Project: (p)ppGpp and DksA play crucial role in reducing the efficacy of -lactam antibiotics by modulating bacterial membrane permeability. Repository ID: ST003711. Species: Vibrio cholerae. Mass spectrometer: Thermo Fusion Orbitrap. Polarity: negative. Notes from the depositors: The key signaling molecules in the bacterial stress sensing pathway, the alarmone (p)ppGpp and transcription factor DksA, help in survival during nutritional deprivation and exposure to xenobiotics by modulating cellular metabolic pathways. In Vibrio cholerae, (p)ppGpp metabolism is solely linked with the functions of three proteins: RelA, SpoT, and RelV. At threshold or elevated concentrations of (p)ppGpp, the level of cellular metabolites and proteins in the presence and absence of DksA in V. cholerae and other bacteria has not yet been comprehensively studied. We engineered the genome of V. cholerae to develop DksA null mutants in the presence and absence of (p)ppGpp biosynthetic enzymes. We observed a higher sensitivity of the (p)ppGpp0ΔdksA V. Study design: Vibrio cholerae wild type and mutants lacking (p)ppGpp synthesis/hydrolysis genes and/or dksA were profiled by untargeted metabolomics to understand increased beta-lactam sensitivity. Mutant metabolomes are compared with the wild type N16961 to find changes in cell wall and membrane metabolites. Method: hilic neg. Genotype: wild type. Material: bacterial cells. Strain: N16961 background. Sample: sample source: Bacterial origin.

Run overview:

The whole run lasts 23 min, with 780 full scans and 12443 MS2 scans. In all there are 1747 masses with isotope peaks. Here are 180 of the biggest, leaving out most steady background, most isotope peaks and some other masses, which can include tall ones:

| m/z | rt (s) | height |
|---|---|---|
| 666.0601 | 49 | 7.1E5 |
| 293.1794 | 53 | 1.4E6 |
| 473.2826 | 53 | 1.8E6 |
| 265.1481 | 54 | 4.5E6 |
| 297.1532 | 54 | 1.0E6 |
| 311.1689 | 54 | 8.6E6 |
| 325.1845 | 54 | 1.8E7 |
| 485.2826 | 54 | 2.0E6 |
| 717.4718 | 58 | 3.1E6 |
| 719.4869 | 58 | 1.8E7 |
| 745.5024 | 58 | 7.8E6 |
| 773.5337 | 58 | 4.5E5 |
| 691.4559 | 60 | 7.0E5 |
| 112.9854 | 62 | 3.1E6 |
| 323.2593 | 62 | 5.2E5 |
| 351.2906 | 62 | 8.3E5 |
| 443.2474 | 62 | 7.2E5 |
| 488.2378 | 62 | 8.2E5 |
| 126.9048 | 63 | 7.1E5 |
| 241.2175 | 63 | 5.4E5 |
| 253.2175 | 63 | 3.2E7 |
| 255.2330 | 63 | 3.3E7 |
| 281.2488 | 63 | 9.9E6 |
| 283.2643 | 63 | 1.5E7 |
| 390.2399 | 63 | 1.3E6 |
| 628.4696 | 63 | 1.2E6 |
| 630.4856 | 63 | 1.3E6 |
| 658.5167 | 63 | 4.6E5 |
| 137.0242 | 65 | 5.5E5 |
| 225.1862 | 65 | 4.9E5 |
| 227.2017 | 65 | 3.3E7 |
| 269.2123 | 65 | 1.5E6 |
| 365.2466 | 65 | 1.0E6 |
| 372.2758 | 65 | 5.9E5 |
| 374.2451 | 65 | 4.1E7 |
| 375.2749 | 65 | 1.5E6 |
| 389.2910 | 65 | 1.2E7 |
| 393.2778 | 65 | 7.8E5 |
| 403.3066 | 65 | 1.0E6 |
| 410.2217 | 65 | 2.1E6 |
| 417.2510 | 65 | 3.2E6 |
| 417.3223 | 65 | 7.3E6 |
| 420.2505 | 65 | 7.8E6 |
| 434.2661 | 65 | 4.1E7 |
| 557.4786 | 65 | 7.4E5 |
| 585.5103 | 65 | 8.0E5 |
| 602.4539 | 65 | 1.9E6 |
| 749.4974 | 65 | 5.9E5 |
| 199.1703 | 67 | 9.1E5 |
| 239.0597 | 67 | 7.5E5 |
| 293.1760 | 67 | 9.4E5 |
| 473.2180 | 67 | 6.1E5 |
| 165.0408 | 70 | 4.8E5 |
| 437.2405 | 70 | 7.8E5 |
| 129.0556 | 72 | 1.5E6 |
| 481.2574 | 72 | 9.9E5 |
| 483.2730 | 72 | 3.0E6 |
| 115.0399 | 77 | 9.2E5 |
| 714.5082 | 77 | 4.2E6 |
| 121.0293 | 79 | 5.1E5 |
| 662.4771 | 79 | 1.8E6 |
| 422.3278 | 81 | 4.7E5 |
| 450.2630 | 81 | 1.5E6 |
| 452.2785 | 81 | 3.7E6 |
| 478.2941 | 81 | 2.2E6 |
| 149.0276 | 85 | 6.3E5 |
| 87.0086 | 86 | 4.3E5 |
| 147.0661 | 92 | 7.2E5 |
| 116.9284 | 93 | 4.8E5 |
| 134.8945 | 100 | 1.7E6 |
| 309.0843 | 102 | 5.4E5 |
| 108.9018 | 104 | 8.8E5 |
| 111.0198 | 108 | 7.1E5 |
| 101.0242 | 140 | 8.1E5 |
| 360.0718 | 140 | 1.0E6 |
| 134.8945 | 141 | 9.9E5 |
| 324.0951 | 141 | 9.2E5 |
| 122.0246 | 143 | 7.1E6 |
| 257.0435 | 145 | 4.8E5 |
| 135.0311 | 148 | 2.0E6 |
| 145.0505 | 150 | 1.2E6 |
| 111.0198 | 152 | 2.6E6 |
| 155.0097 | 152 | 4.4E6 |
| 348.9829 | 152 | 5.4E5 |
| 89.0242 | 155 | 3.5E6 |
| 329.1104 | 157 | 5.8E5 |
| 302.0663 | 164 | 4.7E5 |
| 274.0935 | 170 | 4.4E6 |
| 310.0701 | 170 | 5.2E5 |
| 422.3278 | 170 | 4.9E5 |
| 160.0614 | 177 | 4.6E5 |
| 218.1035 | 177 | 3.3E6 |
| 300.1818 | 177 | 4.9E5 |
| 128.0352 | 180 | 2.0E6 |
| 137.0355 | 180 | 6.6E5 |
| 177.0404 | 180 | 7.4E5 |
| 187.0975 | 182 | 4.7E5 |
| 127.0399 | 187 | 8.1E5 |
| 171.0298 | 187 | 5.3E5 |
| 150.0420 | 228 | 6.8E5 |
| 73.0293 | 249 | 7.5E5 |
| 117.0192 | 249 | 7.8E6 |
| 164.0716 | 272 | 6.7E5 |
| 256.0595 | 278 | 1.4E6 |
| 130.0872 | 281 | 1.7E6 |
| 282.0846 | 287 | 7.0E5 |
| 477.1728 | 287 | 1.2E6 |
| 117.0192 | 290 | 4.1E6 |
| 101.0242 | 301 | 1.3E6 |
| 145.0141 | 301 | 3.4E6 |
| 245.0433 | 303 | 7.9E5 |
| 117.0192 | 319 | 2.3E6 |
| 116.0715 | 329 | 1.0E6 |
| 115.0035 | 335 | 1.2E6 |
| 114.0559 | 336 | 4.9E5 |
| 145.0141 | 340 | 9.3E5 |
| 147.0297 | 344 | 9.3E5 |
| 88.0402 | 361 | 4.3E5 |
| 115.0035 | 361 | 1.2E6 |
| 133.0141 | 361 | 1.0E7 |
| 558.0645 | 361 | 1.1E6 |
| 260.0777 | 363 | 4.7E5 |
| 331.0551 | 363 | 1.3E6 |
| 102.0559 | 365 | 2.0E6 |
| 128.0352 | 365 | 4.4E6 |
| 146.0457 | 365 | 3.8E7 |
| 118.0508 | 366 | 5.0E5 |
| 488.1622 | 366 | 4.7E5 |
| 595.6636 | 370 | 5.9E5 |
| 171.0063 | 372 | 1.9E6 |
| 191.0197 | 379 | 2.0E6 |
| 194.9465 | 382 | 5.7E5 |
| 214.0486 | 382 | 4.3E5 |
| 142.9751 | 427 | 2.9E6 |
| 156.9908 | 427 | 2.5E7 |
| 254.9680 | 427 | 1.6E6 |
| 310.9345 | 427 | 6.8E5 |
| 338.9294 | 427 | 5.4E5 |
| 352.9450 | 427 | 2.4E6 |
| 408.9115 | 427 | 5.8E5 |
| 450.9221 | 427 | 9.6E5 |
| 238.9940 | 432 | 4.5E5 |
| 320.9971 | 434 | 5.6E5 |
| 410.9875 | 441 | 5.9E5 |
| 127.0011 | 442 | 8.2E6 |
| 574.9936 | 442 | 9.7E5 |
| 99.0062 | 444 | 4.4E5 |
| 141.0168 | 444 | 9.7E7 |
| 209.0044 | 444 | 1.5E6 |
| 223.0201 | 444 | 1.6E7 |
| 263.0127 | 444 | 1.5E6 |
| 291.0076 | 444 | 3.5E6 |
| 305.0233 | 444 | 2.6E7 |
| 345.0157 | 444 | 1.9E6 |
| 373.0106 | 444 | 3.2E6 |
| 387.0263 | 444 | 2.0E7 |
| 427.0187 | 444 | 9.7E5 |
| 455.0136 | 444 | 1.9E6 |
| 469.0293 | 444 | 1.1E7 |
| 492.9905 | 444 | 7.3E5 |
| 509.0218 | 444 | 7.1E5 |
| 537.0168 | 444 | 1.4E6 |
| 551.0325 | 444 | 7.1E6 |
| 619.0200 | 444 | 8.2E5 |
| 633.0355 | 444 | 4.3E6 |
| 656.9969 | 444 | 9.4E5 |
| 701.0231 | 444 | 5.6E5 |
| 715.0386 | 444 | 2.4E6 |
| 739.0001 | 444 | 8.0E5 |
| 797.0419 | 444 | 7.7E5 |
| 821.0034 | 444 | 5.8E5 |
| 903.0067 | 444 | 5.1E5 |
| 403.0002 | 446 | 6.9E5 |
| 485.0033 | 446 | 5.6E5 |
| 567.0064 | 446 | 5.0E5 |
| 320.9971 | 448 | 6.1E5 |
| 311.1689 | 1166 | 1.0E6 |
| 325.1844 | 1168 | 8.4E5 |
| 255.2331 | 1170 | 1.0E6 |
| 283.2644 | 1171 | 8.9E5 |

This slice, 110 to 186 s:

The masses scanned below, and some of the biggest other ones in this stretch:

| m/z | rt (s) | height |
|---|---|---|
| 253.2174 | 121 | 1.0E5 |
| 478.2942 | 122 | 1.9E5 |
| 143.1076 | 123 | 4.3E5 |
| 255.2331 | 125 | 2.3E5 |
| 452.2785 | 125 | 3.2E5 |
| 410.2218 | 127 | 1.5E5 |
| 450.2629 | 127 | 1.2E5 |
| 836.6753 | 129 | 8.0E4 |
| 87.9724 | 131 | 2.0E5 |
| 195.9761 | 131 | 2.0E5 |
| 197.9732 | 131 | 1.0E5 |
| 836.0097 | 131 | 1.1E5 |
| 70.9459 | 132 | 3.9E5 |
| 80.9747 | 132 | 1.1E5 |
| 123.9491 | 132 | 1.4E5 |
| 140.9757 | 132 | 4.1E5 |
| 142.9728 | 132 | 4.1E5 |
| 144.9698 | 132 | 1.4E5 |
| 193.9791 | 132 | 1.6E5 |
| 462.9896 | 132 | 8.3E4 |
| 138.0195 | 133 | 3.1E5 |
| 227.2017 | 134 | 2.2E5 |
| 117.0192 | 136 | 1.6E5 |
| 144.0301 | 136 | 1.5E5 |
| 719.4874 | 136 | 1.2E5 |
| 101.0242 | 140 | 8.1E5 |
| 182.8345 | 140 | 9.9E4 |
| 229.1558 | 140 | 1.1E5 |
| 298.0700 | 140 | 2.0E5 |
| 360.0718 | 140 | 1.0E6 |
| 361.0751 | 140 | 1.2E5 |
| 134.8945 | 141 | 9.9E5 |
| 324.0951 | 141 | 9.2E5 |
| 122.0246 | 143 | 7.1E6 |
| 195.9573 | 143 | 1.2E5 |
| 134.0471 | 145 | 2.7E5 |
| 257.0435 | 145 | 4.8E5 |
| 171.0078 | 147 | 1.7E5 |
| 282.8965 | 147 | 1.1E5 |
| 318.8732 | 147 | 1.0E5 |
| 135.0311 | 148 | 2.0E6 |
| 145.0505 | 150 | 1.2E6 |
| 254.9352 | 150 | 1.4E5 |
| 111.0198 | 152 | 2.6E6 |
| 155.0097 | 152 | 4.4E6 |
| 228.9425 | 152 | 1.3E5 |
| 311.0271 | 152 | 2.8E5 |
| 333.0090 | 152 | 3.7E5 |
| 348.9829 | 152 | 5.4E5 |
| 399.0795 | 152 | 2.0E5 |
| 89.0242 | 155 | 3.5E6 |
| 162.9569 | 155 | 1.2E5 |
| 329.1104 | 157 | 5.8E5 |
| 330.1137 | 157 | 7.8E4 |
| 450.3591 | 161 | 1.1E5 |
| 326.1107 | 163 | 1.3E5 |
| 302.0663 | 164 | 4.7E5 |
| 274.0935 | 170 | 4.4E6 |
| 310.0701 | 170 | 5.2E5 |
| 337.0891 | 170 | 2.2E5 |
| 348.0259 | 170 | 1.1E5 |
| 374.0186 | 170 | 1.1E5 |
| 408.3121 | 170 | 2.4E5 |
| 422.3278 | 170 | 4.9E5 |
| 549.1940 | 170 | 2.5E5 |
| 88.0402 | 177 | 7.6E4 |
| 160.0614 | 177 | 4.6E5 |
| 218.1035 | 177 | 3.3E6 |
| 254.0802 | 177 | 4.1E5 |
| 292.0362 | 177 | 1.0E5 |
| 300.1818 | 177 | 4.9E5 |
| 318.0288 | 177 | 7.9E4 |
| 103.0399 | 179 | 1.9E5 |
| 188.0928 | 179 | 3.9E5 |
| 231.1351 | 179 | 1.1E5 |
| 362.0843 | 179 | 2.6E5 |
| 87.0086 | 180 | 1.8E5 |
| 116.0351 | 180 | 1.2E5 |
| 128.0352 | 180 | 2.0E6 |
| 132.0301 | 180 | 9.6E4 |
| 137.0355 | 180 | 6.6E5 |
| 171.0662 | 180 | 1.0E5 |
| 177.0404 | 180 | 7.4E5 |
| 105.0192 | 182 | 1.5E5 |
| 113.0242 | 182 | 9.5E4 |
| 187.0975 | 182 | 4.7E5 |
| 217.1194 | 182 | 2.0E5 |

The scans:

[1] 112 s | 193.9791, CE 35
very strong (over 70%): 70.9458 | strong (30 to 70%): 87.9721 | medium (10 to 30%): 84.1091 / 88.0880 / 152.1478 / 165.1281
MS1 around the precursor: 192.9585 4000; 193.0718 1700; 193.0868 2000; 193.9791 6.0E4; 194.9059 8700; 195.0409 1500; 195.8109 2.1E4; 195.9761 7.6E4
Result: Unknown.

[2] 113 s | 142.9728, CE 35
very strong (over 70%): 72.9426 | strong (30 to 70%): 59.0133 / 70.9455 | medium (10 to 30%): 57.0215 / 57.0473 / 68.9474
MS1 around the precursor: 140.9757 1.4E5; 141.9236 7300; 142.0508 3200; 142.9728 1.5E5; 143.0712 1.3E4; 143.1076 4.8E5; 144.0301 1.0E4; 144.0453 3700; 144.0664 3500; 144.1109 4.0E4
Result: Reads as inorganic or metal-containing ion. This scan alone may not settle the call. The spectrum may be mixed.

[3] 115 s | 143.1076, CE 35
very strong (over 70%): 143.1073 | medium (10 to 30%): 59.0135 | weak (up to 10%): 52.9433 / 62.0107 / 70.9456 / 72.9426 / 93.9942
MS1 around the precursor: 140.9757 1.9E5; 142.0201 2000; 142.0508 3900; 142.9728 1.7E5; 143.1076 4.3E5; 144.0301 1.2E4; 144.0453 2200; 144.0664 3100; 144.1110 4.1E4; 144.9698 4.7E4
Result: Tentative composition C8H15O2-.

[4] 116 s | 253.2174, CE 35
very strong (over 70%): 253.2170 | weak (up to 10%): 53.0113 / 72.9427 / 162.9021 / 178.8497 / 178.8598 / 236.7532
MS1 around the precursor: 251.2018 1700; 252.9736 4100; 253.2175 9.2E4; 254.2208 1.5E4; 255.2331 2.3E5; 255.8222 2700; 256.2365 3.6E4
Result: Tentative composition C16H29O2-. Possibly formed in the source.

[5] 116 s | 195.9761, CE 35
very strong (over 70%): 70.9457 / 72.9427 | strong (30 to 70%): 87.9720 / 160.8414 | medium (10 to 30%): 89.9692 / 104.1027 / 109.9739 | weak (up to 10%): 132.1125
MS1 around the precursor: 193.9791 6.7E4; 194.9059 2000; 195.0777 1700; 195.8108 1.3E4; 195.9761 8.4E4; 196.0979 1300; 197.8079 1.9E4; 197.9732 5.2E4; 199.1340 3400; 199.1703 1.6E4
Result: Reads as inorganic or metal-containing ion.

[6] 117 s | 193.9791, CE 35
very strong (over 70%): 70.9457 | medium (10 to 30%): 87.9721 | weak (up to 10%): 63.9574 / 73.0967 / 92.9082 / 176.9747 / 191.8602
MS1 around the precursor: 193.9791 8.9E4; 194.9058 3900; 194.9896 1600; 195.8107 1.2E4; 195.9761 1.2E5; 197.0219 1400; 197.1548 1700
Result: Reads as inorganic or metal-containing ion.

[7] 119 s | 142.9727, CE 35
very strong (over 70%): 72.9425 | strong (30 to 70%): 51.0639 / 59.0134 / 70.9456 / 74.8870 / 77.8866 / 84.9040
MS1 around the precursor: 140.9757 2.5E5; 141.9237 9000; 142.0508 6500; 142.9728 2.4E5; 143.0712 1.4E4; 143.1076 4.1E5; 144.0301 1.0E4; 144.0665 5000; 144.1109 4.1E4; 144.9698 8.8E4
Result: Reads as inorganic or metal-containing ion. This scan alone may not settle the call. The spectrum may be mixed.

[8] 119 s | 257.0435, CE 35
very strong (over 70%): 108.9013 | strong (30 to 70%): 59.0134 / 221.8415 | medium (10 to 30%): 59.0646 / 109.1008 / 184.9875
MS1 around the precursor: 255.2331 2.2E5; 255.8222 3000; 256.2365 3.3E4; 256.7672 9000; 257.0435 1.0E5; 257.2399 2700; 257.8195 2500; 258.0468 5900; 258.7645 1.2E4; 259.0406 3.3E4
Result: Reads as inorganic or metal-containing ion. This scan alone may not settle the call.

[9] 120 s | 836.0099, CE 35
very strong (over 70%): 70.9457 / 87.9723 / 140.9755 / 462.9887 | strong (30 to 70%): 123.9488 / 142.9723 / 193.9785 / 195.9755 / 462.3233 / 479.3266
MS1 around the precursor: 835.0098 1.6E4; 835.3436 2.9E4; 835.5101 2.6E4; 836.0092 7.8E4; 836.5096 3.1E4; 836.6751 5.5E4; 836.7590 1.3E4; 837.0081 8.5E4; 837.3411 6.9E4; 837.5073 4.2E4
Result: Reads as multiply charged ion. Another ion of the same compound would help confirm this. The spectrum may be mixed.

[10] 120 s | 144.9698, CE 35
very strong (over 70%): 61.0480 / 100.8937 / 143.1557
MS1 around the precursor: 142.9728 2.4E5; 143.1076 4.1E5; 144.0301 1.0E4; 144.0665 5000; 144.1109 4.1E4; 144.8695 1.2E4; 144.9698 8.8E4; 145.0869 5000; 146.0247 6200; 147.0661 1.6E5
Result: Reads as inorganic or metal-containing ion. This scan alone may not settle the call.

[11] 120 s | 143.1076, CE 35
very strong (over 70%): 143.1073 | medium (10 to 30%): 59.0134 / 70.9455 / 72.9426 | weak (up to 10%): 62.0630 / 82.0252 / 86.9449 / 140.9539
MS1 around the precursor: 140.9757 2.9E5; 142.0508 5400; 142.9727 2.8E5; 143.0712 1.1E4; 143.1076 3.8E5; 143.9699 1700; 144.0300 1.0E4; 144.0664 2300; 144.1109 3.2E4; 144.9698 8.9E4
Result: Tentative composition C8H15O2-.

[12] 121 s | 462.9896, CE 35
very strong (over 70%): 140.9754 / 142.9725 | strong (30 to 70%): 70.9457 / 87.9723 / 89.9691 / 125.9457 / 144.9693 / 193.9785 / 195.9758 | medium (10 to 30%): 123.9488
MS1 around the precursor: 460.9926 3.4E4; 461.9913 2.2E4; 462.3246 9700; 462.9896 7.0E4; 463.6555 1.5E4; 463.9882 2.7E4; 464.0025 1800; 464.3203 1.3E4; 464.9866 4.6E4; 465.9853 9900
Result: Reads as inorganic or metal-containing ion.

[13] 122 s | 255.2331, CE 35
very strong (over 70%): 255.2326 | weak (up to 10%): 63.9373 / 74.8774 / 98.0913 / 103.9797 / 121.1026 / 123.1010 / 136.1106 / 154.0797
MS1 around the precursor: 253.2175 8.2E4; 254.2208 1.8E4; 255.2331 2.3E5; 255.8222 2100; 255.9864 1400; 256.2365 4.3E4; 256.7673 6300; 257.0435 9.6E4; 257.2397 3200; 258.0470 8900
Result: Composition C16H31O2-; not identified further. Possibly formed in the source.

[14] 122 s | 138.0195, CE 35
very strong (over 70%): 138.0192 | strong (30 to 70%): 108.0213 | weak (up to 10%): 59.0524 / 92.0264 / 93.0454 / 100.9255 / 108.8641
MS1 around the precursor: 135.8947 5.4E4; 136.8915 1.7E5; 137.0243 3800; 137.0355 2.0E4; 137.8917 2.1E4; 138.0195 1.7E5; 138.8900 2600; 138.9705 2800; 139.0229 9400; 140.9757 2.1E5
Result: [M-H]- of C6H5NO3; best candidate, uncertain: 4-Nitrophenol, O=[N+]([O-])c1ccc(O)cc1.

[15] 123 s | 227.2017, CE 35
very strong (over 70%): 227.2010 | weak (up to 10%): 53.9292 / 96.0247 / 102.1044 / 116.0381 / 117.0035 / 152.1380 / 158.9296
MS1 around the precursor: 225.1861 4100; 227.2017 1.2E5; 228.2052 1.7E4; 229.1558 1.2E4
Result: Composition C14H27O2-; not identified further. Possibly formed in the source.

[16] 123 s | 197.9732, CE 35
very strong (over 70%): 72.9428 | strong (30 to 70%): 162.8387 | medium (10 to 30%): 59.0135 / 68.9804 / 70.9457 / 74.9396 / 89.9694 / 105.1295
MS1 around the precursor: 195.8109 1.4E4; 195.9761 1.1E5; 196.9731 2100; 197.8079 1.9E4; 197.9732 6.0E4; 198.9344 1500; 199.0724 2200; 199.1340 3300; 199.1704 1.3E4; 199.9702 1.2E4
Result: Reads as inorganic or metal-containing ion.

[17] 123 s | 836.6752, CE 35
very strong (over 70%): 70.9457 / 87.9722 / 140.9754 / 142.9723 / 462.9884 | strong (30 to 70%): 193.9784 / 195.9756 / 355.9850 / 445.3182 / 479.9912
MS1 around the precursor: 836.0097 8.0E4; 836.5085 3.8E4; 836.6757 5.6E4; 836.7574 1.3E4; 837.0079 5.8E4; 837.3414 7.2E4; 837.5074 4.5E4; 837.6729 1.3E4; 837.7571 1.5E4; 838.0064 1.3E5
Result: Reads as multiply charged ion. Another ion of the same compound would help confirm this. The spectrum may be mixed.

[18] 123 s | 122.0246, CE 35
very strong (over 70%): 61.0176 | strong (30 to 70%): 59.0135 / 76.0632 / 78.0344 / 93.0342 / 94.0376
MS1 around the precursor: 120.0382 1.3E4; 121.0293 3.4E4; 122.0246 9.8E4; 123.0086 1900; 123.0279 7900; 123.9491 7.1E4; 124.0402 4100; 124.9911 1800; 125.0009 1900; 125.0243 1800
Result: Ion C6H4NO2-, likely [M-H]- of C6H5NO2; structure open.

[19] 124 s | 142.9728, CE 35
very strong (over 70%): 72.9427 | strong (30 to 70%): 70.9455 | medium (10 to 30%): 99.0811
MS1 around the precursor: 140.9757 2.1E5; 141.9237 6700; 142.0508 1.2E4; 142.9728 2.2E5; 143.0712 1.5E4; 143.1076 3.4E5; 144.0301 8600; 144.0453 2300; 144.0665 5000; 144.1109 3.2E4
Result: Reads as inorganic or metal-containing ion. The spectrum may be mixed.

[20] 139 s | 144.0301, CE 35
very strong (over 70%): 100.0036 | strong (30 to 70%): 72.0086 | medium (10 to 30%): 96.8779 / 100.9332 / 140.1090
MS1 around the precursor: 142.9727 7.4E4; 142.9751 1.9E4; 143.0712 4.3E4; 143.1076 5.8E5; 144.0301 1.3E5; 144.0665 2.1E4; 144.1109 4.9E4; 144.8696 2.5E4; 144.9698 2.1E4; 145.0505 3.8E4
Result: Tentative composition C5H6NO4-.
Annotated peaks:
- m/z 72.0086 C2H2NO2- (loss of C3H4O2)
- m/z 100.0036 C3H2NO3- (loss of C2H4O)

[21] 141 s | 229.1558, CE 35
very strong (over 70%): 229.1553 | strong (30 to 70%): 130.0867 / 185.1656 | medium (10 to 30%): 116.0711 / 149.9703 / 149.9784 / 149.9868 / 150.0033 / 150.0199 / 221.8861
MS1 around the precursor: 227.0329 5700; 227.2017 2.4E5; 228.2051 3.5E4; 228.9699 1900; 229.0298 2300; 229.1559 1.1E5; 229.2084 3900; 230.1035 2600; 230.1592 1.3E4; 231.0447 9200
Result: Tentative composition C11H21N2O3-.

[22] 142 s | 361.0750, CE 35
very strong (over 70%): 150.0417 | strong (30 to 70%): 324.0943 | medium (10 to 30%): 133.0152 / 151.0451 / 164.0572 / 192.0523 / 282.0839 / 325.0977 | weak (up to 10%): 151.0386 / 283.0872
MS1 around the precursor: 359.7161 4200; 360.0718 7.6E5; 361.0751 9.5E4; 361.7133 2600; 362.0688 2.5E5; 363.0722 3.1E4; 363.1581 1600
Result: Ion C12H15ClN5O6-, likely [M+Cl]- of C12H15N5O6; structure open. Likely class: Purine nucleosides. What was isolated is the M+1 isotope of that ion.

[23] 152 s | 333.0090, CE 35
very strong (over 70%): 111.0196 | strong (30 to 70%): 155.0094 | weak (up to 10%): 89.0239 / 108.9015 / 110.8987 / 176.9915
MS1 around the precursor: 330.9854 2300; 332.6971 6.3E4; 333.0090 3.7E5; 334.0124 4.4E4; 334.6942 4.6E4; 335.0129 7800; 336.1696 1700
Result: Composition C10H6N4NaO8-; not identified further. Another ion of the same compound would help confirm this.
Annotated peaks:
- m/z 111.0196 C4H3N2O2-
- m/z 155.0094 C5H3N2O4- (loss of C5H3N2NaO4)

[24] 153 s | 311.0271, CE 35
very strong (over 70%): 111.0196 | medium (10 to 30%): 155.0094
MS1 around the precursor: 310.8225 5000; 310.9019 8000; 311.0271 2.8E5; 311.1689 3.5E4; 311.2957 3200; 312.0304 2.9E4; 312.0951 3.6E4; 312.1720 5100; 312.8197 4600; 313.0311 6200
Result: Composition C10H7N4O8-; not identified further.
Annotated peaks:
- m/z 111.0196 C4H3N2O2-
- m/z 155.0094 C5H3N2O4- (loss of C5H4N2O4)

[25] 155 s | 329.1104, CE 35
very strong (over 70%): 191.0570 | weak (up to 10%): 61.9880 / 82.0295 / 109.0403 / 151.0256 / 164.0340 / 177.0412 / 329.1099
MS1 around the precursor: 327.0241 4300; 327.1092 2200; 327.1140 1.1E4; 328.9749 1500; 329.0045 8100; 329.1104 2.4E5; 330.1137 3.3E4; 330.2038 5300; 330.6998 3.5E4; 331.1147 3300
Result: Formula C12H18N4O7 ([M-H]-), rings plus double bonds: 6. No structure assigned.
Annotated peaks:
- m/z 82.0295 C4H4NO-
- m/z 109.0403 C5H5N2O-
- m/z 191.0570 C8H7N4O2- (loss of C4H10O5)
- m/z 329.1099 C12H17N4O7- (precursor)

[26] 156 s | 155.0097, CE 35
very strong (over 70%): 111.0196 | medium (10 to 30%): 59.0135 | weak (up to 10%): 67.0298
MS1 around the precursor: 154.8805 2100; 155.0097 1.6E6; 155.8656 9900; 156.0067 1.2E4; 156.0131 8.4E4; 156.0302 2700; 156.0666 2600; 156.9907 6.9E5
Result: Ion C5H3N2O4-, likely [M-H]- of C5H4N2O4; structure open.
Structure candidates for C5H4N2O4 [M-H]-, most likely first:
- Orotic acid, O=C(O)c1cc(O)nc(O)n1 (0.33)
- none of these (0.67)
Annotated peaks:
- m/z 59.0135 C2H3O2- (loss of C3N2O2)
- m/z 111.0196 C4H3N2O2- (loss of CO2)

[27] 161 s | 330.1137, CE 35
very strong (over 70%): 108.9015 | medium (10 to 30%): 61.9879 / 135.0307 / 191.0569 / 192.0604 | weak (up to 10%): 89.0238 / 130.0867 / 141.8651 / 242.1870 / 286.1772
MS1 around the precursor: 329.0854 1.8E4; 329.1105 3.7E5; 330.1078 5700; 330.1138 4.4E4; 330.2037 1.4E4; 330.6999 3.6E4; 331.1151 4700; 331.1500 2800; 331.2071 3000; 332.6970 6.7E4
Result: No confident match or formula. The spectrum may be mixed.

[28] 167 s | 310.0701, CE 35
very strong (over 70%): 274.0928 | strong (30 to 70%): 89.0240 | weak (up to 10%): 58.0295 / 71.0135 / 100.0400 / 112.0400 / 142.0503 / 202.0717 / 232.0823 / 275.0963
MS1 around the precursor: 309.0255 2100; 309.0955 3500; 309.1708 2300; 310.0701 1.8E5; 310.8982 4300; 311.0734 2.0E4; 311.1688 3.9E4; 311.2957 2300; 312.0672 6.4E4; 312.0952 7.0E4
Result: Ion C11H17ClNO7-, likely [M+Cl]- of C11H17NO7; structure open.
Structure candidates for C11H17NO7 [M+Cl]-, most likely first:
- CC(O)=NC1C2OCC(O2)C(O)C1OC(C)C(=O)O (0.48)
- CC(=O)NC1C2COC(O2)C(O)C1OC(C)C(=O)O (0.03)
- none of these (0.49)
Annotated peaks:
- m/z 89.0240 C3H5O3-
- m/z 100.0400 C4H6NO2-
- m/z 274.0928 C11H16NO7- (loss of HCl)

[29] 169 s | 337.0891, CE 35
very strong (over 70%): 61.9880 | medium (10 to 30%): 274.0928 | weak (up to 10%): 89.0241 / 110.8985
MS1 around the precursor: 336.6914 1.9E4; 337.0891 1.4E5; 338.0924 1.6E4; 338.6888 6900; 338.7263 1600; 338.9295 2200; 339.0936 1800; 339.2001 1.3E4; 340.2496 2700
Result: Elutes with scan 28, and the two masses fit one molecule, C11H17NO7, as [M+Cl]- there and [M+NO3]- here. So this ion is probably C11H17N2O10-.
Annotated peaks:
- m/z 89.0241 C3H5O3-

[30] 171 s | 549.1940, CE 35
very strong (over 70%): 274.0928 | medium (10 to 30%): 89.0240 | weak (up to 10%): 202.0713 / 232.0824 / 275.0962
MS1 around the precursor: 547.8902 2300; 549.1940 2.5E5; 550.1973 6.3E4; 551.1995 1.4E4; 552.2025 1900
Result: Elutes with scan 28, and the two masses fit one molecule, C11H17NO7, as [M+Cl]- there and [2M-H]- here. The ion is then C22H33N2O14-.
Annotated peaks:
- m/z 89.0240 C3H5O3-
- m/z 274.0928 C11H16NO7-

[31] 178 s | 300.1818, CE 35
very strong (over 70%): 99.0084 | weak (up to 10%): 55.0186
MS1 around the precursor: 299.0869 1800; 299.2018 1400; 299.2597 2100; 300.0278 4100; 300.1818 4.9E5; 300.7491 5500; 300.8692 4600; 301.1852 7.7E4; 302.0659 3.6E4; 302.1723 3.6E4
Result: Ion C15H26NO5-, likely [M-H]- of C15H27NO5; structure open.
Annotated peaks:
- m/z 55.0186 C3H3O-
- m/z 99.0084 C4H3O3-

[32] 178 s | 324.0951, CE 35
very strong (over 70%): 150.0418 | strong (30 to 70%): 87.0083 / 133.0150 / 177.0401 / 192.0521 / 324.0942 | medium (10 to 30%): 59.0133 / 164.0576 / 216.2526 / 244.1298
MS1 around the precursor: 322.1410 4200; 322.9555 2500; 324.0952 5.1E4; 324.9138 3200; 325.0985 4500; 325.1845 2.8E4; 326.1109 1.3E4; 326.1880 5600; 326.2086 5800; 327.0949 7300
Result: Ion C12H14N5O6-, likely [M-H]- of C12H15N5O6; structure open.
Structure candidates for C12H15N5O6 [M-H]-, most likely first:
- CC(=O)Nc1nc2c(ncn2C2OC(CO)C(O)C2O)c(=O)[nH]1 (0.10)
- CC(=O)C1(n2cnc3c(=O)[nH]c(N)nc32)OC(CO)C(O)C1O (0.03)
- CCOC(=O)C1OC(n2cnc3c(=O)[nH]c(N)nc32)C(O)C1O (in silico) (0.03)
- none of these (0.84)
Annotated peaks:
- m/z 59.0133 C2H3O2-
- m/z 87.0083 C3H3O3-
- m/z 150.0418 C5H4N5O- (loss of C7H10O5)
- m/z 164.0576 C6H6N5O- (loss of C6H8O5)
- m/z 177.0401 C6H9O6- (loss of C6H5N5)
- m/z 192.0521 C7H6N5O2- (loss of C5H8O4)
- m/z 324.0942 C12H14N5O6- (precursor)

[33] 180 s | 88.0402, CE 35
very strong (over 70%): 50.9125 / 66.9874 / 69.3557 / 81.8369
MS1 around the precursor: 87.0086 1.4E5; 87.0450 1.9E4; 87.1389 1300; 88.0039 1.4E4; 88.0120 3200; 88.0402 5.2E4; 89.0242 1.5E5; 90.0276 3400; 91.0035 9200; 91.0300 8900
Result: Composition C3H6NO2-; not identified further. Possibly formed in the source. Much of the strong signal is not assigned to this ion.

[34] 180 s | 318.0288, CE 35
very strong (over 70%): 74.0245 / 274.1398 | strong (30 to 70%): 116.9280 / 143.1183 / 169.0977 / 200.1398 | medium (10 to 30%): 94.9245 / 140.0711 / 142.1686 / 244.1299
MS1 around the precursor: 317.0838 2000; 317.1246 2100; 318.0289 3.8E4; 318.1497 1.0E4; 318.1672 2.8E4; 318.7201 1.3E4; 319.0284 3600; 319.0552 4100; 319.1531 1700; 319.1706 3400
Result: Unassigned. The spectrum may be mixed.

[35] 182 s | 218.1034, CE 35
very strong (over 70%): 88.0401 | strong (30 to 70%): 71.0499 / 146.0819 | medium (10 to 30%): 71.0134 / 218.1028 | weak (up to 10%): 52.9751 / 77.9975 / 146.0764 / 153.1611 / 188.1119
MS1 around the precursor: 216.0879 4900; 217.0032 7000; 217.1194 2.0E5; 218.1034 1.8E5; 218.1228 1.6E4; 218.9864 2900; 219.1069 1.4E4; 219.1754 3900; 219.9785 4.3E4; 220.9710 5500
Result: Putatively pantothenic acid (C9H17NO5, [M-H]-): C(O)(C(=O)NCCC(=O)O)C(C)(C)CO No standard was run, so an isomer is possible. Belongs to Organic oxygen compounds / Organooxygen compounds.
Annotated peaks:
- m/z 71.0134 C3H3O2- (loss of C6H13NO3)
- m/z 71.0499 C4H7O- (loss of C5H9NO4)
- m/z 88.0401 C3H6NO2- (loss of C6H10O3)
- m/z 146.0819 C6H12NO3- (loss of C3H4O2)
- m/z 218.1028 C9H16NO5- (precursor)

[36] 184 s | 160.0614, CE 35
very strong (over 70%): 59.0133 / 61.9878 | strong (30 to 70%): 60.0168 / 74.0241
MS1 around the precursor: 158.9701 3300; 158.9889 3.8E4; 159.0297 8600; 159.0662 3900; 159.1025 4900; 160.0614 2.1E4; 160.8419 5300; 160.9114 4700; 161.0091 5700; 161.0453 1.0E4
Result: Composition C6H10NO4-; not identified further.
Annotated peaks:
- m/z 59.0133 C2H3O2- (loss of C4H7NO2)
- m/z 74.0241 C2H4NO2- (loss of C4H6O2)

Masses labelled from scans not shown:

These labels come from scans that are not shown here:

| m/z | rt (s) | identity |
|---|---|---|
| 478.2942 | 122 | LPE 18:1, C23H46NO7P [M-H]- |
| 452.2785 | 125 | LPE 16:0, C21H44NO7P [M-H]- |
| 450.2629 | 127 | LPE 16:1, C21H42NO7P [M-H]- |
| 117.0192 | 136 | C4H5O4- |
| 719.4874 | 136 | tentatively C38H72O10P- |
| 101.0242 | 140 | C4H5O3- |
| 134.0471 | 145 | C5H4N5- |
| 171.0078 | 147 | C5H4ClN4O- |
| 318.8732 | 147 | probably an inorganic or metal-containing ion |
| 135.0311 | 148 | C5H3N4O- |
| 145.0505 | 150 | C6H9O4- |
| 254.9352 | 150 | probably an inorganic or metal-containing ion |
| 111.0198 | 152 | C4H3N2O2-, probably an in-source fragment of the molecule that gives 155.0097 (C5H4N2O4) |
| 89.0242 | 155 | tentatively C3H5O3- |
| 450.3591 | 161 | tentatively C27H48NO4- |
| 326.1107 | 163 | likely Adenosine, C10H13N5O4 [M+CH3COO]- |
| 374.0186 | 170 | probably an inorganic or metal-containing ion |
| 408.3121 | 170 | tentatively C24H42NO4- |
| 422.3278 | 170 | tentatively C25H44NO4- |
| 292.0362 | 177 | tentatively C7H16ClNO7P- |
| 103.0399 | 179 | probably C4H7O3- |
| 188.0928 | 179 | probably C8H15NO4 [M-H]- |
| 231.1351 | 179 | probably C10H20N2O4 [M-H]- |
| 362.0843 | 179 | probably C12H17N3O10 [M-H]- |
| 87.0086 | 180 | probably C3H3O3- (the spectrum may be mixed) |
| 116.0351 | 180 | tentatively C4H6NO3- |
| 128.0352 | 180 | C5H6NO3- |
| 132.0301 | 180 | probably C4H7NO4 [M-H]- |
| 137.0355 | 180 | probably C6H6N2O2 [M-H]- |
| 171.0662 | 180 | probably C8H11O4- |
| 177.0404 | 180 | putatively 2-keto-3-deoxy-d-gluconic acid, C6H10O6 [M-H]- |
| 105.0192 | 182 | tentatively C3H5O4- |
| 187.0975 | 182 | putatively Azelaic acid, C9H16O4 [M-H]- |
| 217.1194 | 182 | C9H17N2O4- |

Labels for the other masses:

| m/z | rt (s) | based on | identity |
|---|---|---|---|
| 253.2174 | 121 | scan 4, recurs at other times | tentatively C16H29O2- (perhaps background, or a peak's tail) |
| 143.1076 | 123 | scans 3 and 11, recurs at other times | tentatively C8H15O2- (perhaps background, or a peak's tail) |
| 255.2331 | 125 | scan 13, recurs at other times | probably C16H31O2- (perhaps background, or a peak's tail) |
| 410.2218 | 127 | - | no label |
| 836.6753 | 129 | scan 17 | probably a multiply charged ion |
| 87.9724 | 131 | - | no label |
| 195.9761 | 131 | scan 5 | probably an inorganic or metal-containing ion |
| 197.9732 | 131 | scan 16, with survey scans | probably an isotope peak of 195.9761 |
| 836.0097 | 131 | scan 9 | probably a multiply charged ion |
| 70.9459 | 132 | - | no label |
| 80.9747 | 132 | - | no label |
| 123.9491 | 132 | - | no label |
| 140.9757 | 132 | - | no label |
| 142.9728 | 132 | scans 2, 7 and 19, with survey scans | probably an isotope peak of 140.9757 |
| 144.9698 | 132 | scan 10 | probably an inorganic or metal-containing ion |
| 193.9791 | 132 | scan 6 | probably an inorganic or metal-containing ion |
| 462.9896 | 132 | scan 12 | probably an inorganic or metal-containing ion |
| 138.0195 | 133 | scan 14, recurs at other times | tentatively 4-Nitrophenol, C6H5NO3 [M-H]-, usually a lab contaminant (perhaps background, or a peak's tail) |
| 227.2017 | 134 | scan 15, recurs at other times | probably C14H27O2- (perhaps background, or a peak's tail) |
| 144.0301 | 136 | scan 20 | tentatively C5H6NO4- |
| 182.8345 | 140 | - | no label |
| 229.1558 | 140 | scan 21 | tentatively C11H21N2O3- |
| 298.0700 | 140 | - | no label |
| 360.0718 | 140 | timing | probably [M+Cl]- of the molecule that gives 324.0951 (C12H15N5O6) |
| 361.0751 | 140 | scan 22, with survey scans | probably an isotope peak of 360.0718 |
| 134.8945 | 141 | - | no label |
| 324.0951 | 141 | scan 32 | probably C12H15N5O6 [M-H]- |
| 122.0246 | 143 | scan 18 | probably C6H5NO2 [M-H]- |
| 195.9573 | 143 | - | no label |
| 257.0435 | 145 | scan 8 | probably an inorganic or metal-containing ion |
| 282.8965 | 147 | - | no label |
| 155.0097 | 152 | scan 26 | probably C5H4N2O4 [M-H]- |
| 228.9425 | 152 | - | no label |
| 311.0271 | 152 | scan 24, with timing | probably [2M-H]- of the molecule that gives 155.0097 (C5H4N2O4) |
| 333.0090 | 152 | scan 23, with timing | probably [2M+Na-2H]- of the molecule that gives 155.0097 (C5H4N2O4) |
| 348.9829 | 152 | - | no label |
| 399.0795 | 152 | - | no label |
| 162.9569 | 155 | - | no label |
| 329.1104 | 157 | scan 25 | probably C12H18N4O7 [M-H]- |
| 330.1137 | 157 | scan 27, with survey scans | probably an isotope peak of 329.1104 |
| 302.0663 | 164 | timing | probably [M+Cl]- of the molecule that gives 326.1107 (likely Adenosine) |
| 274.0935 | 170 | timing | probably [M-H]- of the molecule that gives 310.0701 (C11H17NO7) |
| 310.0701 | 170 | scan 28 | probably C11H17NO7 [M+Cl]- |
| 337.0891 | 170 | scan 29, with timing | probably [M+NO3]- of the molecule that gives 310.0701 (C11H17NO7) |
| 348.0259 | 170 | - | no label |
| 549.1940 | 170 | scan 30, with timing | probably [2M-H]- of the molecule that gives 310.0701 (C11H17NO7) |
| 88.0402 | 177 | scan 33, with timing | C3H6NO2-, probably an in-source fragment of the molecule that gives 218.1035 (putatively pantothenic acid) |
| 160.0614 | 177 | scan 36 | C6H10NO4- |
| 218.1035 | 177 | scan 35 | putatively pantothenic acid, C9H17NO5 [M-H]- |
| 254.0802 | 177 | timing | probably [M+Cl]- of the molecule that gives 218.1035 (putatively pantothenic acid) |
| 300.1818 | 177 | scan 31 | probably C15H27NO5 [M-H]- |
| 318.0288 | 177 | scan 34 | no label |
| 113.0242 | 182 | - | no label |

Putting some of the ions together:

- At 141 s, 2 masses probably come from one molecule, C12H15N5O6: 324.0951 [M-H]- and 360.0718 [M+Cl]-.
- At 152 s, 4 masses probably come from one molecule, C5H4N2O4: 155.0097 [M-H]-, 311.0271 [2M-H]-, 333.0090 [2M+Na-2H]- and 111.0198 fragment.
- At 163 s, 2 masses probably come from one molecule, likely Adenosine (C10H13N5O4): 326.1107 [M+CH3COO]- and 302.0663 [M+Cl]-.
- At 170 s, 4 masses probably come from one molecule, C11H17NO7: 310.0701 [M+Cl]-, 274.0935 [M-H]-, 337.0891 [M+NO3]- and 549.1940 [2M-H]-.
- At 177 s, 3 masses probably come from one molecule, putatively pantothenic acid (C9H17NO5): 218.1035 [M-H]-, 254.0802 [M+Cl]- and 88.0402 fragment.